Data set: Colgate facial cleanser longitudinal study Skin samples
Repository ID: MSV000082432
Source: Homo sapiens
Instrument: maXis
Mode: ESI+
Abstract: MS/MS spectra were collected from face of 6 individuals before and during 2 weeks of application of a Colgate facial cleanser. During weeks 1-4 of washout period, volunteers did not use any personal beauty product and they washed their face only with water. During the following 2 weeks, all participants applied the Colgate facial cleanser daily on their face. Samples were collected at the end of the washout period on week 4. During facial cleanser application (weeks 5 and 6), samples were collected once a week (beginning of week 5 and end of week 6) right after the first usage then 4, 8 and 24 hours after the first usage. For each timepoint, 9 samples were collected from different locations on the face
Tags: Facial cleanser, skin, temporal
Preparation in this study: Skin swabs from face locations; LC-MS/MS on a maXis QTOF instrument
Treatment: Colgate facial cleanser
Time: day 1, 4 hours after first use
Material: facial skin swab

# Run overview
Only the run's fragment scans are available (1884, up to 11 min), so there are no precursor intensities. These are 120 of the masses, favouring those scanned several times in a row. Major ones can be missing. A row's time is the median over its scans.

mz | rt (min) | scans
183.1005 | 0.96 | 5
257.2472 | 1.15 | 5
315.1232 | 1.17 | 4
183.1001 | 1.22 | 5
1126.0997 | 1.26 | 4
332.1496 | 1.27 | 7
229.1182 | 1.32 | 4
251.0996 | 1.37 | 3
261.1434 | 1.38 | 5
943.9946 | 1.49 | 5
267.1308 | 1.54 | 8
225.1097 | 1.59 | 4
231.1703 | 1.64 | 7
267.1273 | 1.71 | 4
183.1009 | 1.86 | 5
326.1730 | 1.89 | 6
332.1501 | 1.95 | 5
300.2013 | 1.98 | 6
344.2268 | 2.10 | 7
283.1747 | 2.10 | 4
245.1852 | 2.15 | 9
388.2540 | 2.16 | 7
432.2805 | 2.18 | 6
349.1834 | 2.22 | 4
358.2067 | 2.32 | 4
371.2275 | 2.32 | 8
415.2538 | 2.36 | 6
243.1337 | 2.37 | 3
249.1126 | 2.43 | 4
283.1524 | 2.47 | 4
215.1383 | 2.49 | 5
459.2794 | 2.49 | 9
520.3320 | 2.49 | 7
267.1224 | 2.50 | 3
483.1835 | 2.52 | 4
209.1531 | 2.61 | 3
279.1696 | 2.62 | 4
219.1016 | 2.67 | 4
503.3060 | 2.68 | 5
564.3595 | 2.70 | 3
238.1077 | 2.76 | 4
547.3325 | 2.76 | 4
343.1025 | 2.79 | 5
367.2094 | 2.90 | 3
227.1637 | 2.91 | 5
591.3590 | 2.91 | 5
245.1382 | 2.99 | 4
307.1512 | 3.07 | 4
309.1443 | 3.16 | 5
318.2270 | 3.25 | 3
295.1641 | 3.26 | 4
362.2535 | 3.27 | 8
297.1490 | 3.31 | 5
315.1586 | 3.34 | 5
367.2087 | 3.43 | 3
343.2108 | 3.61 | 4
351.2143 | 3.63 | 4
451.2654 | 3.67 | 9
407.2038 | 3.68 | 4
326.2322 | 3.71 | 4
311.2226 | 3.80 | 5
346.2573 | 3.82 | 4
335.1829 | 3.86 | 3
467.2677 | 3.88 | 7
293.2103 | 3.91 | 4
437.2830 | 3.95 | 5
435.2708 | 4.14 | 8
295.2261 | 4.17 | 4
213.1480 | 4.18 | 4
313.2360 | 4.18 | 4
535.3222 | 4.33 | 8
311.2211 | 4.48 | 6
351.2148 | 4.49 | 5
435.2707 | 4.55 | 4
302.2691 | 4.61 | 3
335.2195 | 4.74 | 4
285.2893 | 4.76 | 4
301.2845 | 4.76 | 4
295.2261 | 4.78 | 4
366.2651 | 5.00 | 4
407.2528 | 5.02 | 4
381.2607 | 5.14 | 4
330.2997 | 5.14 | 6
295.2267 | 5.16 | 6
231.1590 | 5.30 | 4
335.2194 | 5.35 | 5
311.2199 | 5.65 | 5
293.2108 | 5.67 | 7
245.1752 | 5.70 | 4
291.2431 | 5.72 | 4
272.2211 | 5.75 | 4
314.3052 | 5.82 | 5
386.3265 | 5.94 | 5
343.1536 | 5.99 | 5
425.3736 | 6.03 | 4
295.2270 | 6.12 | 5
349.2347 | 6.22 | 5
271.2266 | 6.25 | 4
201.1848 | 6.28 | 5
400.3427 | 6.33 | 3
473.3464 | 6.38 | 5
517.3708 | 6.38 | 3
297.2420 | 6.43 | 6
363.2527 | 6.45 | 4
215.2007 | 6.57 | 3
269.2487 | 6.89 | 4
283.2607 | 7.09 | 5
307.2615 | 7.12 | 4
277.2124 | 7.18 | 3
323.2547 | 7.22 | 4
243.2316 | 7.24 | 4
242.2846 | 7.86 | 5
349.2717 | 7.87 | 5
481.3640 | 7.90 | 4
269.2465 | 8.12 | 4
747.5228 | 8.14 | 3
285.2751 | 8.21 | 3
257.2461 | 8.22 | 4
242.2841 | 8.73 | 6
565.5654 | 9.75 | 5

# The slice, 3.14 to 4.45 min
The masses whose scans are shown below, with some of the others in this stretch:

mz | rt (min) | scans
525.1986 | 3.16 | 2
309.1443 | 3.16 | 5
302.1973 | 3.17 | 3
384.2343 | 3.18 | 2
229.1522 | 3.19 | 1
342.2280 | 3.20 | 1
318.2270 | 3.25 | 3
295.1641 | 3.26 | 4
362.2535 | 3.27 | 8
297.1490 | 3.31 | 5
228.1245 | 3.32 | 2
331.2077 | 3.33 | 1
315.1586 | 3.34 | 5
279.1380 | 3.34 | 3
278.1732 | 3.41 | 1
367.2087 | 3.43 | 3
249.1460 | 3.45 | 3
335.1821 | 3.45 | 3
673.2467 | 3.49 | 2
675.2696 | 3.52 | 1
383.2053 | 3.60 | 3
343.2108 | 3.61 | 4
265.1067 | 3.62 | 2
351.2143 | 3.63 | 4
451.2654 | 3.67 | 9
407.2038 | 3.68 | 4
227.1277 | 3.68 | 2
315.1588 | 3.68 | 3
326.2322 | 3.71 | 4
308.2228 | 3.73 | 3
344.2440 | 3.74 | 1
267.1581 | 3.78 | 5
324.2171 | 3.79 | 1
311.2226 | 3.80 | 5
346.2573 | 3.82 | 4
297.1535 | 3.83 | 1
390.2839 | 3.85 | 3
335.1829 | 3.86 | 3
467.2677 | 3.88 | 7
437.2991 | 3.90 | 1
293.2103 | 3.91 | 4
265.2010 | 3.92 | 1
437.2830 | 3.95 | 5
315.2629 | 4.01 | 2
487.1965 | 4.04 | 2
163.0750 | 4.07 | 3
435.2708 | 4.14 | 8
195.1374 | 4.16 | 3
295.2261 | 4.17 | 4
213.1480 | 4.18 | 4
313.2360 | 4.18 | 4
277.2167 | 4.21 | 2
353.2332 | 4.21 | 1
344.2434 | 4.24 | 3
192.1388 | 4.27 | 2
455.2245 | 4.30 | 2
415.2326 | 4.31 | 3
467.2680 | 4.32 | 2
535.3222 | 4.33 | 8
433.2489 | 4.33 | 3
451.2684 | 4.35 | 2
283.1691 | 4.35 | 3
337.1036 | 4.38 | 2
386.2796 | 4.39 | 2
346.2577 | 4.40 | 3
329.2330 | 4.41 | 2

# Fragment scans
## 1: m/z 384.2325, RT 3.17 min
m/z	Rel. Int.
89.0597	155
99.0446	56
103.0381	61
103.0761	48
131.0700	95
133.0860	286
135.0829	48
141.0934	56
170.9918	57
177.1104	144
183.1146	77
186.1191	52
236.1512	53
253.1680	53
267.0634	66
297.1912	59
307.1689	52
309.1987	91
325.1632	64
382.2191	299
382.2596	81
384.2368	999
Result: Best ion formula, uncertain: C18H35NNaO6+. This ion alone may not settle the call.

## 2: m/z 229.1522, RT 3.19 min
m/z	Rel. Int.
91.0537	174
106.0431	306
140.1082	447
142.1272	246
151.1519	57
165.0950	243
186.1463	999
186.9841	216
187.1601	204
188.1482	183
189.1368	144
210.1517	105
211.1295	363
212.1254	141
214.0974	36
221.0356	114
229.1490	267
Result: Precursor loses NH3 to 212.1254, HNCO to 186.1463.

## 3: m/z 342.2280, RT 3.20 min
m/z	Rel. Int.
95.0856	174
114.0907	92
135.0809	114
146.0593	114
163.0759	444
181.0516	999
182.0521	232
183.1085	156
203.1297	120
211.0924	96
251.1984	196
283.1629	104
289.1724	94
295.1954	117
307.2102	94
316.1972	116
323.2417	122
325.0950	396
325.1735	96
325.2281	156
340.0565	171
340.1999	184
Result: Best ion formula, uncertain: C18H32NO5+. This scan alone may not settle the call.

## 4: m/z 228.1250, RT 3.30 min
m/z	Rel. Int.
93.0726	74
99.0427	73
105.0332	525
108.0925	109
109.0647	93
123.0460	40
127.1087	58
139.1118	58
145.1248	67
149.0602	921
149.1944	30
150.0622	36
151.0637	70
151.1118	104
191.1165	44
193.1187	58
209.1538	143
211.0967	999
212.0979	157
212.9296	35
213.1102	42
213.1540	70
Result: Likely 2-(2-Hydroxyethoxy)ethyl benzoate, O=C(OCCOCCO)c1ccccc1 (C11H14O4, [M+NH4]+). Estimated probability 0.73. Class: Benzene and substituted derivatives.
Fragment ions:
99.0427 C5H7O2+
105.0332 C7H5O+ benzoyl
109.0647 C7H9O+
139.1118 C9H15O+ loss of C2H3NO3
149.0602 C9H9O2+ (piece *CCOC(=O)c1ccccc1)
151.1118 C10H15O+ loss of CH3NO3
211.0967 C11H15O4+ loss of NH3
Ranked candidates for C11H14O4 [M+NH4]+:
2-(2-Hydroxyethoxy)ethyl benzoate, O=C(OCCOCCO)c1ccccc1: 0.73
none of these: 0.27

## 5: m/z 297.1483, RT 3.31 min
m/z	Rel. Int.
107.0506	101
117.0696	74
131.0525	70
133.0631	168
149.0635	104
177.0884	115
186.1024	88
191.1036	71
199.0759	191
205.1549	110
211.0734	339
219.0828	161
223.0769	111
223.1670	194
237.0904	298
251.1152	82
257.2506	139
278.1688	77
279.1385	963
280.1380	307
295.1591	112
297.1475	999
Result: Composition C19H21O3+; not identified further. Estimated probability 0.98.
Fragment ions:
117.0696 C9H9+
199.0759 C13H11O2+ loss of C6H10O
211.0734 C14H11O2+ loss of C5H10O
237.0904 C16H13O2+ loss of C3H8O
279.1385 C19H19O2+ loss of H2O
297.1475 C19H21O3+ precursor
Ranked candidates for C19H20O3 [M+H]+:
Cryptotanshinone, CC1COC2=C1C(=O)C(=O)c1c2ccc2c1CCCC2(C)C: 0.10
none of these: 0.90

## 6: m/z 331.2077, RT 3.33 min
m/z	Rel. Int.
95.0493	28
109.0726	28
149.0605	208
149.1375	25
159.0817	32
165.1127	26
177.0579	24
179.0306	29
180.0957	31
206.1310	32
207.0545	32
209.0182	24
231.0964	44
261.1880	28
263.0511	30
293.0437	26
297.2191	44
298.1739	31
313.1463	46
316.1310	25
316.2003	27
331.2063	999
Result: Precursor loses H2S to 297.2191.

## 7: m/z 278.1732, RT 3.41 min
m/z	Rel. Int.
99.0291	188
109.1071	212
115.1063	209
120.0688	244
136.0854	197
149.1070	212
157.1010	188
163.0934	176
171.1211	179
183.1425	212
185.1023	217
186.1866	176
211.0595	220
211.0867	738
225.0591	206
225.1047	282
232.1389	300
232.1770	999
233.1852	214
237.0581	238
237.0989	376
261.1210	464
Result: Best ion formula, uncertain: C16H24NO3+. This scan alone may not settle the call. Some main peaks are unassigned, so the spectrum may be mixed.

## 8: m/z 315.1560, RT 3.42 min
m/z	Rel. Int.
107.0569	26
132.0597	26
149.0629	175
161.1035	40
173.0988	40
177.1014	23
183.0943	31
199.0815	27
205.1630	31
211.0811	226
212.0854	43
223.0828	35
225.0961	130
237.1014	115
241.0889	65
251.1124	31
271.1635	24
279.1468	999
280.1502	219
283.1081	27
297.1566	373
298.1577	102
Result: Composition C19H23O4+; not identified further. This scan alone may not settle the call. Some main peaks are unassigned, so the spectrum may be mixed.

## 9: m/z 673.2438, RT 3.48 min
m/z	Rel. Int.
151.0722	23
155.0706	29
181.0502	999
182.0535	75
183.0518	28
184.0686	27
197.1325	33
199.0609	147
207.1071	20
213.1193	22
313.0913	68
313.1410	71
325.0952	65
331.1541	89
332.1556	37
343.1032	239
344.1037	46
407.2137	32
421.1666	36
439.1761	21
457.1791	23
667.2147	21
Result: Likely formula C34H40O14 ([M+H]+, ion C34H41O14+). Estimated probability 0.85. Class: Tannins.
Fragment ions:
181.0502 C9H9O4+
199.0609 C9H11O5+
313.0913 C14H17O8+
313.1410 C19H21O4+
331.1541 C19H23O5+
343.1032 C15H19O9+

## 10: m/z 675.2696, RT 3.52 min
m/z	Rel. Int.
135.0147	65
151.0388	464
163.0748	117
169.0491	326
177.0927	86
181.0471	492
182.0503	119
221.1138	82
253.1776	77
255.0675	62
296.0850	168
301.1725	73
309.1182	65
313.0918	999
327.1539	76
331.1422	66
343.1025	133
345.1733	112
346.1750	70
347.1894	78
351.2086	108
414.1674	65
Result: Best ion formula, uncertain: C34H43O14+. This scan alone may not settle the call. Estimated probability 0.87.
Fragment ions:
151.0388 C8H7O3+
163.0748 C10H11O2+
169.0491 C8H9O4+
253.1776 C15H25O3+
309.1182 C12H21O9+
313.0918 C14H17O8+
343.1025 C15H19O9+
345.1733 C13H29O10+
351.2086 C27H27+
Ranked candidates for C34H42O14 [M+H]+:
COc1cc(CC(CO)C(CO)Cc2ccc(OC3OC(COC(=O)c4ccc(O)c(OC)c4)C(O)C(O)C3O)c(OC)c2)ccc1O: 0.16
none of these: 0.84

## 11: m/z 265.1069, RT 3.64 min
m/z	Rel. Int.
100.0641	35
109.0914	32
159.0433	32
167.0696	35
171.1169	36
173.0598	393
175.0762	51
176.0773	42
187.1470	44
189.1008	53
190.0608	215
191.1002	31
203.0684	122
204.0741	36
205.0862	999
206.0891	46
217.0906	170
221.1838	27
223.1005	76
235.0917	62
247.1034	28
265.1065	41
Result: Composition C14H17O5+; not identified further. Estimated probability 0.99.
Fragment ions:
173.0598 C11H9O2+ loss of C3H8O3
175.0762 C11H11O2+ loss of C3H6O3
203.0684 C12H11O3+ loss of C2H6O2
205.0862 C12H13O3+ loss of C2H4O2
265.1065 C14H17O5+ precursor

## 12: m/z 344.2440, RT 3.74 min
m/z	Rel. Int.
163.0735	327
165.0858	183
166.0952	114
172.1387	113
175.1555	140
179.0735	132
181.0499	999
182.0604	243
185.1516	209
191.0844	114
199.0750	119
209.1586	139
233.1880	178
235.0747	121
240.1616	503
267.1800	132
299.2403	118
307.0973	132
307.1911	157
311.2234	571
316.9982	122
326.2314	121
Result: Best ion formula, uncertain: C18H34NO5+. This scan alone may not settle the call.

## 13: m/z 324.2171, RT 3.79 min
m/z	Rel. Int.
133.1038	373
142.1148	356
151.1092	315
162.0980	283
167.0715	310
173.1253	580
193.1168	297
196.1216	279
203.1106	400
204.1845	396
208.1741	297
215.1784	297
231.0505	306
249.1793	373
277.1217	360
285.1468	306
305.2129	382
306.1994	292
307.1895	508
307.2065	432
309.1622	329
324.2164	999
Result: Best ion formula, uncertain: C18H30NO4+. Some main peaks are unassigned, so the spectrum may be mixed.

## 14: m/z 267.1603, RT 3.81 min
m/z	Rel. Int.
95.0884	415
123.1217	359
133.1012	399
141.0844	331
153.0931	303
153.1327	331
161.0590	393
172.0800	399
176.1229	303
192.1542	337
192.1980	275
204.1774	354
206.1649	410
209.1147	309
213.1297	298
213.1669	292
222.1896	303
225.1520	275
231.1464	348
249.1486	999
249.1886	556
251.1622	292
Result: Precursor loses H2O to 249.1486, 3 H2O to 213.1297. By mass alone: 133.1012 C10H13+.

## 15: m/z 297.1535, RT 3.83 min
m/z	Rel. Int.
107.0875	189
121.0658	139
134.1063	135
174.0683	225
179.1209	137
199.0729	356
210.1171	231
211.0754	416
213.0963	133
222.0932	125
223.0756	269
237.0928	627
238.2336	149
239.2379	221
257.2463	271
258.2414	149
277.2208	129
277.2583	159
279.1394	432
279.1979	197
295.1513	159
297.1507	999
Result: By mass alone: 121.0658 C8H9O+.

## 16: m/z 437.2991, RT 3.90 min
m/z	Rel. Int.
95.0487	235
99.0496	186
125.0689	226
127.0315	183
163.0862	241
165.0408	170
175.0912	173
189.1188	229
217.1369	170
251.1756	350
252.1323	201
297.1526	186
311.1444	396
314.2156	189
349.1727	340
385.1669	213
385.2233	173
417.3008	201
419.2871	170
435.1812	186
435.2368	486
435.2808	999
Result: Precursor loses H2O to 419.2871.

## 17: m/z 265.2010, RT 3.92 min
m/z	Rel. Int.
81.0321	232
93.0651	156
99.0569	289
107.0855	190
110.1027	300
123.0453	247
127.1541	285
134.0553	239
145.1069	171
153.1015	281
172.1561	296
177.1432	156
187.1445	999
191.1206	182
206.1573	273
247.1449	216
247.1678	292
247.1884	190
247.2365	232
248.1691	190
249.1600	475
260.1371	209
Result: By mass alone: 145.1069 C5H13N4O+.

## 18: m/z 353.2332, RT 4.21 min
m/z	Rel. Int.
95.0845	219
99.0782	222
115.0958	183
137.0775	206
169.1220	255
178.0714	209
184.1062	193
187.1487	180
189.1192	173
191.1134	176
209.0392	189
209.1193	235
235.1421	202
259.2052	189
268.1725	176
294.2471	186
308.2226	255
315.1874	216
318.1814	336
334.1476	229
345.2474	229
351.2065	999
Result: Not annotated.

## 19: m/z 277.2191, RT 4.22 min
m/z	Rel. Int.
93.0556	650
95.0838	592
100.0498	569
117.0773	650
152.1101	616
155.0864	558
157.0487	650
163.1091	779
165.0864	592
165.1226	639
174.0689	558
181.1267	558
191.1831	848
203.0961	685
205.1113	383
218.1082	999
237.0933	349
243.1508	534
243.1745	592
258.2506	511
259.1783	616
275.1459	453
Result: Unknown.

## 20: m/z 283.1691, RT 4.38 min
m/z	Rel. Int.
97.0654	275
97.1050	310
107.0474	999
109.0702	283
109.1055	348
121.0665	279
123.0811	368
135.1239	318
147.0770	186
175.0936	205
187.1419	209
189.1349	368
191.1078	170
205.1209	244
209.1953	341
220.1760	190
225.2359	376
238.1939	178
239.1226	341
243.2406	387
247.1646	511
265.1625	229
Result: Precursor loses C6H6 to 205.1209. By mass alone: 123.0811 C8H11O+, 97.0654 C6H9O+.

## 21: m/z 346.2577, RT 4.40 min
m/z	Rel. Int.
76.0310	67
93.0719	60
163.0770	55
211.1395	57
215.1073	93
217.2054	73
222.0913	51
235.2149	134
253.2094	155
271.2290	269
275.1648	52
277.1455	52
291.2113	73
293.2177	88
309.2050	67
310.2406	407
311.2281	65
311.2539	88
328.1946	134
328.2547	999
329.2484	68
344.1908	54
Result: Composition C18H36NO5+; not identified further. This scan alone may not settle the call. Some main peaks are unassigned, so the spectrum may be mixed.

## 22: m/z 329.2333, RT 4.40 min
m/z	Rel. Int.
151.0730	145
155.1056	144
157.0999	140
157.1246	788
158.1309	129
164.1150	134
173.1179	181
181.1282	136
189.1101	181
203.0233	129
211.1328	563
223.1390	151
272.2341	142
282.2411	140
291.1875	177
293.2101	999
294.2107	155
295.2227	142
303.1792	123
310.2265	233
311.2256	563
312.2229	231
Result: Best ion formula, uncertain: C18H33O5+. This scan alone may not settle the call. Some main peaks are unassigned, so the spectrum may be mixed.

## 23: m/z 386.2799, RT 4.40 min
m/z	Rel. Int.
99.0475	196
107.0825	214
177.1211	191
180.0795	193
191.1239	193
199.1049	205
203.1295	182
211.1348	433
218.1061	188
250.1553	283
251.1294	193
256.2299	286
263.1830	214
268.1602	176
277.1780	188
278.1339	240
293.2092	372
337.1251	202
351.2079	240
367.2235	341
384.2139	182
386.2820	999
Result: Best ion formula, uncertain: C23H36N3O2+. This scan alone may not settle the call.

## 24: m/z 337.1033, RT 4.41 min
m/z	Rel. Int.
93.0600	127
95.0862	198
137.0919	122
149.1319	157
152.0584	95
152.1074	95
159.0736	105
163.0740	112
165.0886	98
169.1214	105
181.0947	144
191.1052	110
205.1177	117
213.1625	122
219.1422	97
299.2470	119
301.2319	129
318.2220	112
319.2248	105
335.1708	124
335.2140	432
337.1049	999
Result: Best ion formula, uncertain: C18H18NaO5+. This ion alone may not settle the call.

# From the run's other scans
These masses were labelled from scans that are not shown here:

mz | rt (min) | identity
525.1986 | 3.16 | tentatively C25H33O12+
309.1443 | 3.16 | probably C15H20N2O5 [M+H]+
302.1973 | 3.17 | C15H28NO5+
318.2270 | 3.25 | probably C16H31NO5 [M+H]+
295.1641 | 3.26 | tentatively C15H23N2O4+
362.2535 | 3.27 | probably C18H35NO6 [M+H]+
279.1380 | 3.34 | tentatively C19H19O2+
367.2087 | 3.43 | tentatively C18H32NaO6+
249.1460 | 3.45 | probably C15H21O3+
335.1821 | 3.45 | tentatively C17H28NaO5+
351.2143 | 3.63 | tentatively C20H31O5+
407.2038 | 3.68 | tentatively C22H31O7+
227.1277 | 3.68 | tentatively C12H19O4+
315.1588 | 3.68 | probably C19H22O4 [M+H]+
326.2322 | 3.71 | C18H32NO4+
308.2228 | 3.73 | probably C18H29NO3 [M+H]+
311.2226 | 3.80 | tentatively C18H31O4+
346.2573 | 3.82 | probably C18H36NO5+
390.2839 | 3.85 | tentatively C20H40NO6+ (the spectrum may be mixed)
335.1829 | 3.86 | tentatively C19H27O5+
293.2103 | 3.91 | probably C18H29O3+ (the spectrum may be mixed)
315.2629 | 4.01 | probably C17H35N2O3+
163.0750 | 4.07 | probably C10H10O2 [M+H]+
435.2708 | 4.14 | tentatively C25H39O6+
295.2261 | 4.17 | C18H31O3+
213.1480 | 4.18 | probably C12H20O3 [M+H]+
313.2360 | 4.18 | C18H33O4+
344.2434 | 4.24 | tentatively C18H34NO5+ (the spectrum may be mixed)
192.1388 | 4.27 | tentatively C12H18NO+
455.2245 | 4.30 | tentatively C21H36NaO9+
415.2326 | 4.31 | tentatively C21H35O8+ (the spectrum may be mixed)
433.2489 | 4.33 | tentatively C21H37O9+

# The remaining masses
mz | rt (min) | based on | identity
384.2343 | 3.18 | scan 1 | tentatively C18H35NNaO6+, in a PEG-type series, so probably a contaminant
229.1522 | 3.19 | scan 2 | not assigned
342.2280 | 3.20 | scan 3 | tentatively C18H32NO5+
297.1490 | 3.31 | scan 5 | C19H21O3+
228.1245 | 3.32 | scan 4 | likely 2-(2-Hydroxyethoxy)ethyl benzoate, C11H14O4 [M+NH4]+, usually a lab contaminant
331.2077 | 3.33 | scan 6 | not assigned
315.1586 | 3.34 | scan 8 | probably C19H23O4+ (the spectrum may be mixed)
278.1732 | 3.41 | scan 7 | tentatively C16H24NO3+ (the spectrum may be mixed)
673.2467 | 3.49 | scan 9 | probably C34H40O14 [M+H]+
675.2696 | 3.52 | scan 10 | tentatively C34H43O14+
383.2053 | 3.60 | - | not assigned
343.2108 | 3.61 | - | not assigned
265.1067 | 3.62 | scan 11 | C14H17O5+
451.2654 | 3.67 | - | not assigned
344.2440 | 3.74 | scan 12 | tentatively C18H34NO5+
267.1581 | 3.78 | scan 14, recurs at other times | not assigned (perhaps background, or a peak's tail)
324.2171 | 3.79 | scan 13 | tentatively C18H30NO4+ (the spectrum may be mixed)
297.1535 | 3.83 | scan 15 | not assigned
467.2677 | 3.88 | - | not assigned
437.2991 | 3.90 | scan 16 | not assigned
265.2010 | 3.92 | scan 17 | not assigned
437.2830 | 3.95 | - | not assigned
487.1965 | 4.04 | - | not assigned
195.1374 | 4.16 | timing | probably [M+H-H2O]+ of the molecule that gives 213.1480 (C12H20O3)
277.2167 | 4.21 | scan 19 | not assigned
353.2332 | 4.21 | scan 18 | not assigned
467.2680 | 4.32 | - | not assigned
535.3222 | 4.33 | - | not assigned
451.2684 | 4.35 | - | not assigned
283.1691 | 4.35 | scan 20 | not assigned
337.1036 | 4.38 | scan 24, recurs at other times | tentatively C18H18NaO5+ (perhaps background, or a peak's tail)
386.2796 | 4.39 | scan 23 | tentatively C23H36N3O2+
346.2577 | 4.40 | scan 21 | probably C18H36NO5+ (the spectrum may be mixed)
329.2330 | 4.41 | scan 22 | tentatively C18H33O5+ (the spectrum may be mixed)

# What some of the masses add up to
- At 4.18 min, 2 masses probably come from one molecule, C12H20O3: 213.1480 [M+H]+ and 195.1374 [M+H-H2O]+.